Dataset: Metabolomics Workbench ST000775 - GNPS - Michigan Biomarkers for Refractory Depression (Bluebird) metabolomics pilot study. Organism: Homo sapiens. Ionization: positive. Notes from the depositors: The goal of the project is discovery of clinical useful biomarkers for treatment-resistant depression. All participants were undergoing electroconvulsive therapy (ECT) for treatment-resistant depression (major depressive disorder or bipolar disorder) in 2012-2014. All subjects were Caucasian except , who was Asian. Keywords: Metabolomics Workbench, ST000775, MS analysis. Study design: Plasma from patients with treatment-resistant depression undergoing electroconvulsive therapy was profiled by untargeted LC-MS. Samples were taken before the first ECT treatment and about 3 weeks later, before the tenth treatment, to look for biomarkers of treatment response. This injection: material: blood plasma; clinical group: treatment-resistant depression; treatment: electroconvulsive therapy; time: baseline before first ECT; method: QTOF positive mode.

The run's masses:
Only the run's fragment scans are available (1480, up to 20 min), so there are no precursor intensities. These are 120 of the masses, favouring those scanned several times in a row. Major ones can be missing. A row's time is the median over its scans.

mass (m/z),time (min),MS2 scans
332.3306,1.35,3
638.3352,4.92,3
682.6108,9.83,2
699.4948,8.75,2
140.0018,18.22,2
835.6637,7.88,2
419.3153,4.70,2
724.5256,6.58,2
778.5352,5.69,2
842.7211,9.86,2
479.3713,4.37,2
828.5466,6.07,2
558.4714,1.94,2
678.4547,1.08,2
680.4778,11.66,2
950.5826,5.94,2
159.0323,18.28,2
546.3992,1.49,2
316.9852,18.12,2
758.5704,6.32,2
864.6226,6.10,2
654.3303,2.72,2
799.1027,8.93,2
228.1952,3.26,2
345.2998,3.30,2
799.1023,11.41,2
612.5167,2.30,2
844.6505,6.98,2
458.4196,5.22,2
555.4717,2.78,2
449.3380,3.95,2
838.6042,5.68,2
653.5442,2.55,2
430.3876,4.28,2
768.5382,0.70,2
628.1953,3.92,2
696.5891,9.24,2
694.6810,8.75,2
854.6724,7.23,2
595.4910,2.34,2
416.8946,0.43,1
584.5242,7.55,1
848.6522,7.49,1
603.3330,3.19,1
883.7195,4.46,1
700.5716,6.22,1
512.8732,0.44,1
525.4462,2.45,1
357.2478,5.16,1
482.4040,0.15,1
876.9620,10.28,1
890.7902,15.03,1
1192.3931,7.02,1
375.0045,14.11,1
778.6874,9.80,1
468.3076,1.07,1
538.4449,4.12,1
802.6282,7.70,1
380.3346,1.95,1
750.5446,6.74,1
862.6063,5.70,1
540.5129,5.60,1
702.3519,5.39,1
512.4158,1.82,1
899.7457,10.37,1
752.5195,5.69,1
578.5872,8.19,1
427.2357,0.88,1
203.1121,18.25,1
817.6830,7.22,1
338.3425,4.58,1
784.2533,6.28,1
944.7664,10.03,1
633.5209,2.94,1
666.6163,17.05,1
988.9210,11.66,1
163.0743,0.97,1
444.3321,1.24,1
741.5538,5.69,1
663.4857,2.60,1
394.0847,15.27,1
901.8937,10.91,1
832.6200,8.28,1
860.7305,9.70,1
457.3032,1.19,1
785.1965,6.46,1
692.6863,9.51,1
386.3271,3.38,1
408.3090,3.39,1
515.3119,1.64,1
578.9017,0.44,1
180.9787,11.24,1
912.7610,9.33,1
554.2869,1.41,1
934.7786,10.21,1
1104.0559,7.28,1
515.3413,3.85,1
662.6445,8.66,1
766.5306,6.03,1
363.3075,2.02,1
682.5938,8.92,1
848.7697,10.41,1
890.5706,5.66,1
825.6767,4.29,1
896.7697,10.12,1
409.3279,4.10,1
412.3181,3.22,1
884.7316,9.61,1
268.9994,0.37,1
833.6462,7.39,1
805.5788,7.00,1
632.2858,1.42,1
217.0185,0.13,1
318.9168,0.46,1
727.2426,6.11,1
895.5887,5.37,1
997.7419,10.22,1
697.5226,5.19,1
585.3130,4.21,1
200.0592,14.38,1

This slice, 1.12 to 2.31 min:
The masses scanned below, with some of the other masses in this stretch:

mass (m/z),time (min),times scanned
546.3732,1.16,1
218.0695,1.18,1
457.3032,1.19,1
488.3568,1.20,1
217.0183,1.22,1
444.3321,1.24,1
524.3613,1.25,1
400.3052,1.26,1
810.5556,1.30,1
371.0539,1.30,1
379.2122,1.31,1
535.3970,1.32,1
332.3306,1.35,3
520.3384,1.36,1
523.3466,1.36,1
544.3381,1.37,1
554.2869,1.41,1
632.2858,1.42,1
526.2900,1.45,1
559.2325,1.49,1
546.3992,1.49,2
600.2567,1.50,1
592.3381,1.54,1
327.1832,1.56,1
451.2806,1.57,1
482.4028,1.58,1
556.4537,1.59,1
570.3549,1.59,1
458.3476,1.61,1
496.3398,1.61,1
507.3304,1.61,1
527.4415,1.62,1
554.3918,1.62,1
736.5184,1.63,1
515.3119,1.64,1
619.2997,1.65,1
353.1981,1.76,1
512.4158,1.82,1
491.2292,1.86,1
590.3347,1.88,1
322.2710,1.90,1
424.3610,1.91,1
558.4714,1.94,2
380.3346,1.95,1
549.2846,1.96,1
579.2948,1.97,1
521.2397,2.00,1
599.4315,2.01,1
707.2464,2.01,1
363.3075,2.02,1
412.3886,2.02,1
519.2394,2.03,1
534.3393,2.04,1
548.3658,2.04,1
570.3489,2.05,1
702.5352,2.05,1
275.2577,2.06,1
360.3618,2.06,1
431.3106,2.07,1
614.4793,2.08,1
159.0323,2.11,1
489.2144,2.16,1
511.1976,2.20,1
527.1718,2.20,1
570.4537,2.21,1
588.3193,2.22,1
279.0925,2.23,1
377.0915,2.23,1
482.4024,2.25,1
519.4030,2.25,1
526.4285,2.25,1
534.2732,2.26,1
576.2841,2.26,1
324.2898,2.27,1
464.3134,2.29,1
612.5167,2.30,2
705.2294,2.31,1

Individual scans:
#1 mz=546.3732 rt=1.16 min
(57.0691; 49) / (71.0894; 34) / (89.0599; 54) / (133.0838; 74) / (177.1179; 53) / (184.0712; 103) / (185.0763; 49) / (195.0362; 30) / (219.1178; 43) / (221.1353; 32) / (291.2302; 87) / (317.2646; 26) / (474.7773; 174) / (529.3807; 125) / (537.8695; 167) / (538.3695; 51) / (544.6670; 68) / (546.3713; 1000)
Small ions: 89.0599 C4H9O2+, 57.0691 C4H9+.

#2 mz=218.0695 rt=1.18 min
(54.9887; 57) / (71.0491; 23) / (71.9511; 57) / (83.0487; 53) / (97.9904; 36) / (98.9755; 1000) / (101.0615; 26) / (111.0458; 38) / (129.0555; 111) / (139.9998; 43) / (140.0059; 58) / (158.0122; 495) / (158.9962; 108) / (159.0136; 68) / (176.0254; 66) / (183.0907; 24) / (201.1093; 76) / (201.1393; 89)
Reads as calcium adduct ion (CaC7H16NO4+).

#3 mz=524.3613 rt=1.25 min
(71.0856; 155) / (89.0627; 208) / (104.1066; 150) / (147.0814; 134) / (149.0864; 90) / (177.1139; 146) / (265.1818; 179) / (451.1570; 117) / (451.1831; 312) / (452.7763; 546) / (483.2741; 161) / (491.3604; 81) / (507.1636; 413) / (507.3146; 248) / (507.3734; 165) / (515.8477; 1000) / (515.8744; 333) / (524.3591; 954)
Small ions: 104.1066 C5H14NO+, 71.0856 C5H11+.

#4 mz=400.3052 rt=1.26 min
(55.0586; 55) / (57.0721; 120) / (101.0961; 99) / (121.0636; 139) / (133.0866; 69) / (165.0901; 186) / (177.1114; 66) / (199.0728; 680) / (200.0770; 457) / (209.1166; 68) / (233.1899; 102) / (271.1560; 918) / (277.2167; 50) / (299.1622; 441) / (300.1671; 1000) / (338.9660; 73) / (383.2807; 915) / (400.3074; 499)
Ion formula probably C22H42NO5+.

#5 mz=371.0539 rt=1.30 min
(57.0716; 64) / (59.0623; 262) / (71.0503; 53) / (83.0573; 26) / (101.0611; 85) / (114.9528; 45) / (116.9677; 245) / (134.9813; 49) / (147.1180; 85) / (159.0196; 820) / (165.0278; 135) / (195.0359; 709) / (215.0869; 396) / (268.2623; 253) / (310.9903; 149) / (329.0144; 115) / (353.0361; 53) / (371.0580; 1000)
Small ions: 147.1180 C11H15+, 71.0503 C4H7O+.

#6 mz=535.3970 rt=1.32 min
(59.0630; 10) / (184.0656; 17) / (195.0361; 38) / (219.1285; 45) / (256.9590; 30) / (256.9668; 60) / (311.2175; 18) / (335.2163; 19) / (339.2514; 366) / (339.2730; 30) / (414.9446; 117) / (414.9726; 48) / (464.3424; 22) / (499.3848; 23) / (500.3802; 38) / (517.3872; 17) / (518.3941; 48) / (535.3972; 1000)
Ion formula probably C30H56NaO6+. This ion alone may not settle the call.
Peaks:
- 311.2175 C16H32NaO4+
- 517.3872 C30H54NaO5+
- 535.3972 C30H56NaO6+ (precursor)

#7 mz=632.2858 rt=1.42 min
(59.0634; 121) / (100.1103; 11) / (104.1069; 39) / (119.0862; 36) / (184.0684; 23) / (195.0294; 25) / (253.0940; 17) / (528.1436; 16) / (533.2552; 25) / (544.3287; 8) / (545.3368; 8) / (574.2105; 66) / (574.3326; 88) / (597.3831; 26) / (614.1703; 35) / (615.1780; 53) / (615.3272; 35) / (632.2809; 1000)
Small ions: 119.0862 C9H11+, 104.1069 C5H14NO+.

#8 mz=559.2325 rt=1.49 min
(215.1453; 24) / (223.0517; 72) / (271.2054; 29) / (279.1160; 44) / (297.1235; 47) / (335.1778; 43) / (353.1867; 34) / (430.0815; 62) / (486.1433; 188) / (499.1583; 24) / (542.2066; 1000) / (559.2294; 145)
Losses from the precursor: NH3 to 542.2066. Formula candidates: C34H31N4O4+ 0.47.

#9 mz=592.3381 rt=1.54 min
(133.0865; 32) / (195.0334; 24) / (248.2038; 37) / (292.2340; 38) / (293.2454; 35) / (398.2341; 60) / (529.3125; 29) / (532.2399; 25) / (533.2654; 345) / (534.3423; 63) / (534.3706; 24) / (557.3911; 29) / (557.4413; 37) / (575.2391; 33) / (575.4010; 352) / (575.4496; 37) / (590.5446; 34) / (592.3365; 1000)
The ion is C30H52NNaO7P+. This scan alone may not settle the call.

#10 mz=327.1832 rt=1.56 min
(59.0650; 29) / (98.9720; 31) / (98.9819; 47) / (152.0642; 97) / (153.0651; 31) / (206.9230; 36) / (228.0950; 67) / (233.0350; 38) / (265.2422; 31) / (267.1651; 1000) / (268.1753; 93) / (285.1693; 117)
Likely metal adduct ion.

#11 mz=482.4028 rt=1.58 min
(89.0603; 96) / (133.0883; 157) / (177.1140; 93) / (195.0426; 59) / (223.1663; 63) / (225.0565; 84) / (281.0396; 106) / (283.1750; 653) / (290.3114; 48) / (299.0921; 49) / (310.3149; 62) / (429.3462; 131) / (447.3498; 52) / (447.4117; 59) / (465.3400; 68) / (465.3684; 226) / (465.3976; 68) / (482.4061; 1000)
The ion is C25H56NO7+. This scan alone may not settle the call.
Peaks:
- 283.1750 C12H27O7+
- 482.4061 C25H56NO7+ (precursor)

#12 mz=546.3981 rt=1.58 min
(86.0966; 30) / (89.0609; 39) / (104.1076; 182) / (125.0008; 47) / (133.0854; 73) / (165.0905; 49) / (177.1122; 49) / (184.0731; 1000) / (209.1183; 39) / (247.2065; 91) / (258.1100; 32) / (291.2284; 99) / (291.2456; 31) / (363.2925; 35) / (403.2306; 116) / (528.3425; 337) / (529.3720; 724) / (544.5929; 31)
Losses from the precursor: NH3 to 529.3720. Small ions: 104.1076 C5H14NO+.

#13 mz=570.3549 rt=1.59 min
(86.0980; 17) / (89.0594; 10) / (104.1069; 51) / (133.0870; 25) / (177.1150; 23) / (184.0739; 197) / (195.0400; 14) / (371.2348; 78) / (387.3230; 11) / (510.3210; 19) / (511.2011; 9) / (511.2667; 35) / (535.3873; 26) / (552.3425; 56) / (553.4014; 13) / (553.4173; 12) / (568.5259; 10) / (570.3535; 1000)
Level 3: LPC 22:5 | C30H52NO7P | [M+H]+.
Peaks:
- 104.1069 C5H14NO+
- 184.0739 C5H15NO4P+
- 371.2348 C20H36O4P+
- 552.3425 C30H51NO6P+
- 570.3535 C30H53NO7P+ (precursor)

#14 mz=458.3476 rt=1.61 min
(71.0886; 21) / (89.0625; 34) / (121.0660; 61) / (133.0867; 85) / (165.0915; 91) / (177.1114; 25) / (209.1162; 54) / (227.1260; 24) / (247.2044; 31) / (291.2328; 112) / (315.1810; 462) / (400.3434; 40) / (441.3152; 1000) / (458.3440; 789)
Small ions: 133.0867 C6H13O3+, 121.0660 C8H9O+.

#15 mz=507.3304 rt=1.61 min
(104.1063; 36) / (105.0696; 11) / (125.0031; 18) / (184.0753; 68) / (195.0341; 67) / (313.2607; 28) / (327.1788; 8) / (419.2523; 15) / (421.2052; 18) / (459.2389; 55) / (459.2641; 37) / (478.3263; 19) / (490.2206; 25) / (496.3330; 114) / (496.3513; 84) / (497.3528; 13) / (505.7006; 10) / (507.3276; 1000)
Small ions: 105.0696 C8H9+, 104.1063 C5H14NO+.

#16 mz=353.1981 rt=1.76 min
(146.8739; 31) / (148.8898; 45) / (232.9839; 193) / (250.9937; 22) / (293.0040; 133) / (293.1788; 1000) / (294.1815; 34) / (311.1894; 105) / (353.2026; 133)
Losses from the precursor: C2H2O to 311.1894, C2H4O2 to 293.1788.

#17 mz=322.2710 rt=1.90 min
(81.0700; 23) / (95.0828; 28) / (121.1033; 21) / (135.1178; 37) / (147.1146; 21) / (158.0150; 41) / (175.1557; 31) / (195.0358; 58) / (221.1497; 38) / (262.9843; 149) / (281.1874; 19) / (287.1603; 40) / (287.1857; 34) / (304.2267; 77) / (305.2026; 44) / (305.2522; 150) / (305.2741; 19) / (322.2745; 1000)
Ion formula probably C20H36NO2+. This scan alone may not settle the call.

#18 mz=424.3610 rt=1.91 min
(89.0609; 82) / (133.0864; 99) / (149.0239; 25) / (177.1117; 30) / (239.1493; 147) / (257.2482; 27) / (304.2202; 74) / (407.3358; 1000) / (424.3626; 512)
Likely Laureth-5, CCCCCCCCCCCCOCCOCCOCCOCCOCCO or a close isomer (C22H46O6, [M+NH4]+).
Peaks:
- 239.1493 C10H23O6+
- 407.3358 C22H47O6+
- 424.3626 C22H50NO6+ (precursor)

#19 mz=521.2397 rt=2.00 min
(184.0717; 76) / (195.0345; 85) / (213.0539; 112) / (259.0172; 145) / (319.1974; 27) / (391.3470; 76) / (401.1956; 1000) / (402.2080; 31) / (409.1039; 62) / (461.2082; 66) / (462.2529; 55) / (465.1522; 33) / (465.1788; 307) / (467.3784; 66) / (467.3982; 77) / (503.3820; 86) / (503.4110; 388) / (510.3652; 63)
Ion formula probably C28H33N4O6+. The call may need more than this one scan.
Chance of each structure for C14H16N2O3 [2M+H]+:
- cyclo(Phe-4-Hyp), O=C1C(Cc2ccccc2)N=C(O)C2CC(O)CN12, p=0.25
- cyclo(-L-Phe-D-6-Hyp), O=C1C(Cc2ccccc2)N=C(O)C2(O)CCCN12, p=0.14
- not listed, p=0.61
Peaks:
- 184.0717 C7H10N3O3+
- 213.0539 C13H9O3+
- 461.2082 C27H29N2O5+
- 465.1788 C24H25N4O6+

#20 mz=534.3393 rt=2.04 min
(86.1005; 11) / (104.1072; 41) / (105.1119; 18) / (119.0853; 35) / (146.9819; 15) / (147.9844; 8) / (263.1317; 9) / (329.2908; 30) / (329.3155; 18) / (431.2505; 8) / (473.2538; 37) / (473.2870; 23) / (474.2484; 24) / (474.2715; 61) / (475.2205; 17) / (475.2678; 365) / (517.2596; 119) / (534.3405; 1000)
Losses from the precursor: C3H9N to 475.2678. Small ions: 119.0853 C9H11+, 104.1072 C5H14NO+.

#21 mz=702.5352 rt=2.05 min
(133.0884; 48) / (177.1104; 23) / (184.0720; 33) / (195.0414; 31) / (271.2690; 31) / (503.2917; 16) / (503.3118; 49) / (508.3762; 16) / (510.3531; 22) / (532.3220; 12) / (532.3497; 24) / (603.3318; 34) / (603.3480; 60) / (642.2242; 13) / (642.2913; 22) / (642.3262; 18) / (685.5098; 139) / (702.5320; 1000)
Ion formula probably C35H76NO12+. The call may need more than this one scan.

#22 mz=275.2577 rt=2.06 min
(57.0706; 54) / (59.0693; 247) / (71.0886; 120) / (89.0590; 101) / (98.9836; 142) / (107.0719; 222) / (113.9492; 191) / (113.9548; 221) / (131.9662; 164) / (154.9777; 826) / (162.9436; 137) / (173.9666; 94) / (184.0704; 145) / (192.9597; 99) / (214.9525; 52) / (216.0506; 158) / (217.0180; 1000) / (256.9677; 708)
Ion formula probably C16H35O3+. The call may need more than this one scan. Much of the strong signal is not assigned to this ion.

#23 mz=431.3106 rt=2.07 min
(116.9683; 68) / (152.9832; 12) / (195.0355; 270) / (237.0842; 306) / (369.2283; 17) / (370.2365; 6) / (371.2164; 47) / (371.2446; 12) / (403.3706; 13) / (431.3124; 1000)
Ion formula probably C25H44NaO4+. This ion alone may not settle the call.

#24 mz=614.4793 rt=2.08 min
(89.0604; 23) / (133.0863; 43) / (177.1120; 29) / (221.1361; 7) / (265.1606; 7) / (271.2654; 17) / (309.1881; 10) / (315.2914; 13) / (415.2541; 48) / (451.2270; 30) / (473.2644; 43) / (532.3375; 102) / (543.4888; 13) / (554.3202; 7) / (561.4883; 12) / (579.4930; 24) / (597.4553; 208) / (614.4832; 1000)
Ion C31H68NO10+, likely [M+NH4]+ of C31H64O10; structure open.
Chance of each structure for C31H64O10 [M+NH4]+:
- CCCCCCCCCCCCCOCCOCCOCCOCCOCCOCCOCCOCCOCCO, p=0.17
- CC(C)CCCCCCCCCCOCCOCCOCCOCCOCCOCCOCCOCCOCCO, p=0.07
- CCCCCCCCCCCC(C)OCCOCCOCCOCCOCCOCCOCCOCCOCCO (in silico), p=0.06
- not listed, p=0.70
Peaks:
- 89.0604 C4H9O2+
- 133.0863 C6H13O3+
- 177.1120 C8H17O4+
- 271.2654 C17H35O2+
- 315.2914 C19H39O3+
- 415.2541 C18H39O10+
- 597.4553 C31H65O10+
- 614.4832 C31H68NO10+ (precursor)

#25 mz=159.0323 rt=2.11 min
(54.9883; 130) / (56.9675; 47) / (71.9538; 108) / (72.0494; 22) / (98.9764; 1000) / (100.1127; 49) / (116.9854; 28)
Likely inorganic or metal-containing ion.

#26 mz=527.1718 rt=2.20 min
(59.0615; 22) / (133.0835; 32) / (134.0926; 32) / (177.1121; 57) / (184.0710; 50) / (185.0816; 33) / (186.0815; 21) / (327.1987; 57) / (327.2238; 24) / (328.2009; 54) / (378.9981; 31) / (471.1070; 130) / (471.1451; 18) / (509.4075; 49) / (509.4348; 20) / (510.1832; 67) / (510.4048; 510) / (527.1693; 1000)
Ion formula probably C23H38KO7P2+. This ion alone may not settle the call.

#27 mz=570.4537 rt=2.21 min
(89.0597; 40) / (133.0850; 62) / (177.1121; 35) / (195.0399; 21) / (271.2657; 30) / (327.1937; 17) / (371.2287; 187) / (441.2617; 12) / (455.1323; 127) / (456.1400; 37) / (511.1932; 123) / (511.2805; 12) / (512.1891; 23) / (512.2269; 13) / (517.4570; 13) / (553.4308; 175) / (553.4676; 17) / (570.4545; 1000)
Losses from the precursor: NH3 to 553.4308. Small ions: 89.0597 C4H9O2+.

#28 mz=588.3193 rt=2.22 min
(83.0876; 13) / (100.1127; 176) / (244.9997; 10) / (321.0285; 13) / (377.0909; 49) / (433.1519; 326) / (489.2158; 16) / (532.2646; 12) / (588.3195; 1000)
Formula candidates: C29H50NO9S+ 0.80. Under C29H50NO9S+: fragment formulas: 489.2158 C23H37O9S+, 433.1519 C19H29O9S+, 377.0909 C15H21O9S+, 100.1127 C6H14N+.

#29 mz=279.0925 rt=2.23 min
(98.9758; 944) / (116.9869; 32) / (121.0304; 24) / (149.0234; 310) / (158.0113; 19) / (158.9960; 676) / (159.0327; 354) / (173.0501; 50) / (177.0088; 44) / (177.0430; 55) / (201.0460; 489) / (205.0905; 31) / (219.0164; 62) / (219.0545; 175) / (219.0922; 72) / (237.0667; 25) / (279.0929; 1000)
The ion is C18H16OP+. Much of the strong signal is not assigned to this ion.

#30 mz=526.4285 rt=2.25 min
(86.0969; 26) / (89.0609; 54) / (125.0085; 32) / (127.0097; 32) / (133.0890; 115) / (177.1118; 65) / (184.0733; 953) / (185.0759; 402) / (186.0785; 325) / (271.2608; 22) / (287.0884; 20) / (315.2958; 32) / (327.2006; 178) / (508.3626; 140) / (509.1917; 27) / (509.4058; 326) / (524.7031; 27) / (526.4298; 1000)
Losses from the precursor: NH3 to 509.4058. Small ions: 89.0609 C4H9O2+.

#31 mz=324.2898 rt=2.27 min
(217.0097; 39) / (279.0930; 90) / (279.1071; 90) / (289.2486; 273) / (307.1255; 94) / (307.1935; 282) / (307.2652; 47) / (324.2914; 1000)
Ion formula probably C20H38NO2+.

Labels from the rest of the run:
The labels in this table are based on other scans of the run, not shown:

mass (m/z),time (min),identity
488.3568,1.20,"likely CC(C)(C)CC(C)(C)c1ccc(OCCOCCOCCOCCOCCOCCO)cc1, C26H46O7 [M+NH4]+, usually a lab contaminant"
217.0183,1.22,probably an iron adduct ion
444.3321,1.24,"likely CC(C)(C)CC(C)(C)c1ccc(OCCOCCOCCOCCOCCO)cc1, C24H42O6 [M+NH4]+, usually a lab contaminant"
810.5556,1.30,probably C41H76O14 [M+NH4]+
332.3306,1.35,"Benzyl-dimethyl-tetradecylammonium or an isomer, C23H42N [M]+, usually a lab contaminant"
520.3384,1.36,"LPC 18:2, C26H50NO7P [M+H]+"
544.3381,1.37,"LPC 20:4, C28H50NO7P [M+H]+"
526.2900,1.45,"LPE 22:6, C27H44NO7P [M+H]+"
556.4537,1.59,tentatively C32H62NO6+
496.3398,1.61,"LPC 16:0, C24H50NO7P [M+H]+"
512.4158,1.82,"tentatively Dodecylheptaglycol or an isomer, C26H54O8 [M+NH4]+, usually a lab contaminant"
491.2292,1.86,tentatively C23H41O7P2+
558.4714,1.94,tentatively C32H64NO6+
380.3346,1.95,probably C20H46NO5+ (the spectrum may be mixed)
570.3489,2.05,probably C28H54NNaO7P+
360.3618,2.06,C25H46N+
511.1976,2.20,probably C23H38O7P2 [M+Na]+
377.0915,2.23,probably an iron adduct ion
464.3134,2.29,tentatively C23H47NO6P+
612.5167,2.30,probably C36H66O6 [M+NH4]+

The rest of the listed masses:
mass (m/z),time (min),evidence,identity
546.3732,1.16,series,"likely an ethoxylated polymer, one of a series 44.026 Da apart in neutral mass"
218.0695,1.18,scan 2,probably a calcium adduct ion
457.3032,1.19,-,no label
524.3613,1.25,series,"likely an ethoxylated polymer, one of a series 44.026 Da apart in neutral mass"
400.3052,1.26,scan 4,tentatively C22H42NO5+
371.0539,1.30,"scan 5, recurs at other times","no label (perhaps background, or a peak's tail)"
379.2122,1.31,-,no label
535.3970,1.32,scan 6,tentatively C30H56NaO6+
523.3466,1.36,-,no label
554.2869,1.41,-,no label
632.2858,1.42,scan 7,no label
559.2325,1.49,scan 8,no label
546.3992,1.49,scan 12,no label
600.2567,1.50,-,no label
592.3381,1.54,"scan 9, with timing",probably [M+Na]+ of the molecule that gives 570.3549 (LPC 22:5)
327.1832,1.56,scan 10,probably a metal adduct ion
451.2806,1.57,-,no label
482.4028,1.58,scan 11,probably C25H56NO7+
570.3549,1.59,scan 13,"LPC 22:5, C30H52NO7P [M+H]+"
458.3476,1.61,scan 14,no label
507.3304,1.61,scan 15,no label
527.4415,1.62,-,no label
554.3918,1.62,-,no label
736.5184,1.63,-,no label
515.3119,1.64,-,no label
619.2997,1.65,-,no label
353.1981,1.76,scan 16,no label
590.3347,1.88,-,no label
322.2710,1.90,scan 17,tentatively C20H36NO2+
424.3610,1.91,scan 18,"likely Laureth-5 or an isomer, C22H46O6 [M+NH4]+, usually a lab contaminant"
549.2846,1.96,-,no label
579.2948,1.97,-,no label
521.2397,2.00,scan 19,tentatively C28H33N4O6+
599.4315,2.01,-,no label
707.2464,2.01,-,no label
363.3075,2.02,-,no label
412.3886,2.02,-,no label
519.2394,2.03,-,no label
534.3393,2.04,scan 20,no label
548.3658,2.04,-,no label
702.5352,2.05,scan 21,tentatively C35H76NO12+
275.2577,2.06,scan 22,tentatively C16H35O3+ (the spectrum may be mixed)
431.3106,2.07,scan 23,tentatively C25H44NaO4+
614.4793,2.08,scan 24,"probably C31H64O10 [M+NH4]+, in a PEG-type series, so probably a contaminant"
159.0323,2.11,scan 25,probably an inorganic or metal-containing ion
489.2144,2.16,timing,probably [M+H]+ of the molecule that gives 511.1976 (C23H38O7P2)
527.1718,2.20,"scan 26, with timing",probably [M+K]+ of the molecule that gives 511.1976 (C23H38O7P2)
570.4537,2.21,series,"likely an ethoxylated polymer, one of a series 44.026 Da apart in neutral mass"
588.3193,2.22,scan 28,no label
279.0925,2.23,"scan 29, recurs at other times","probably C18H16OP+ (the spectrum may be mixed) (perhaps background, or a peak's tail)"
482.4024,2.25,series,"likely an ethoxylated polymer, one of a series 44.026 Da apart in neutral mass"
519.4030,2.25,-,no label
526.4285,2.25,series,"likely an ethoxylated polymer, one of a series 44.026 Da apart in neutral mass"
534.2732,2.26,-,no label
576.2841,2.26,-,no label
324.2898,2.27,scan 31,tentatively C20H38NO2+
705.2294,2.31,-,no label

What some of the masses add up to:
- At 1.59 min, 2 masses probably come from one molecule, LPC 22:5 (C30H52NO7P): 570.3549 [M+H]+ and 592.3381 [M+Na]+.
- At 2.20 min, 3 masses probably come from one molecule, C23H38O7P2: 511.1976 [M+Na]+, 489.2144 [M+H]+ and 527.1718 [M+K]+.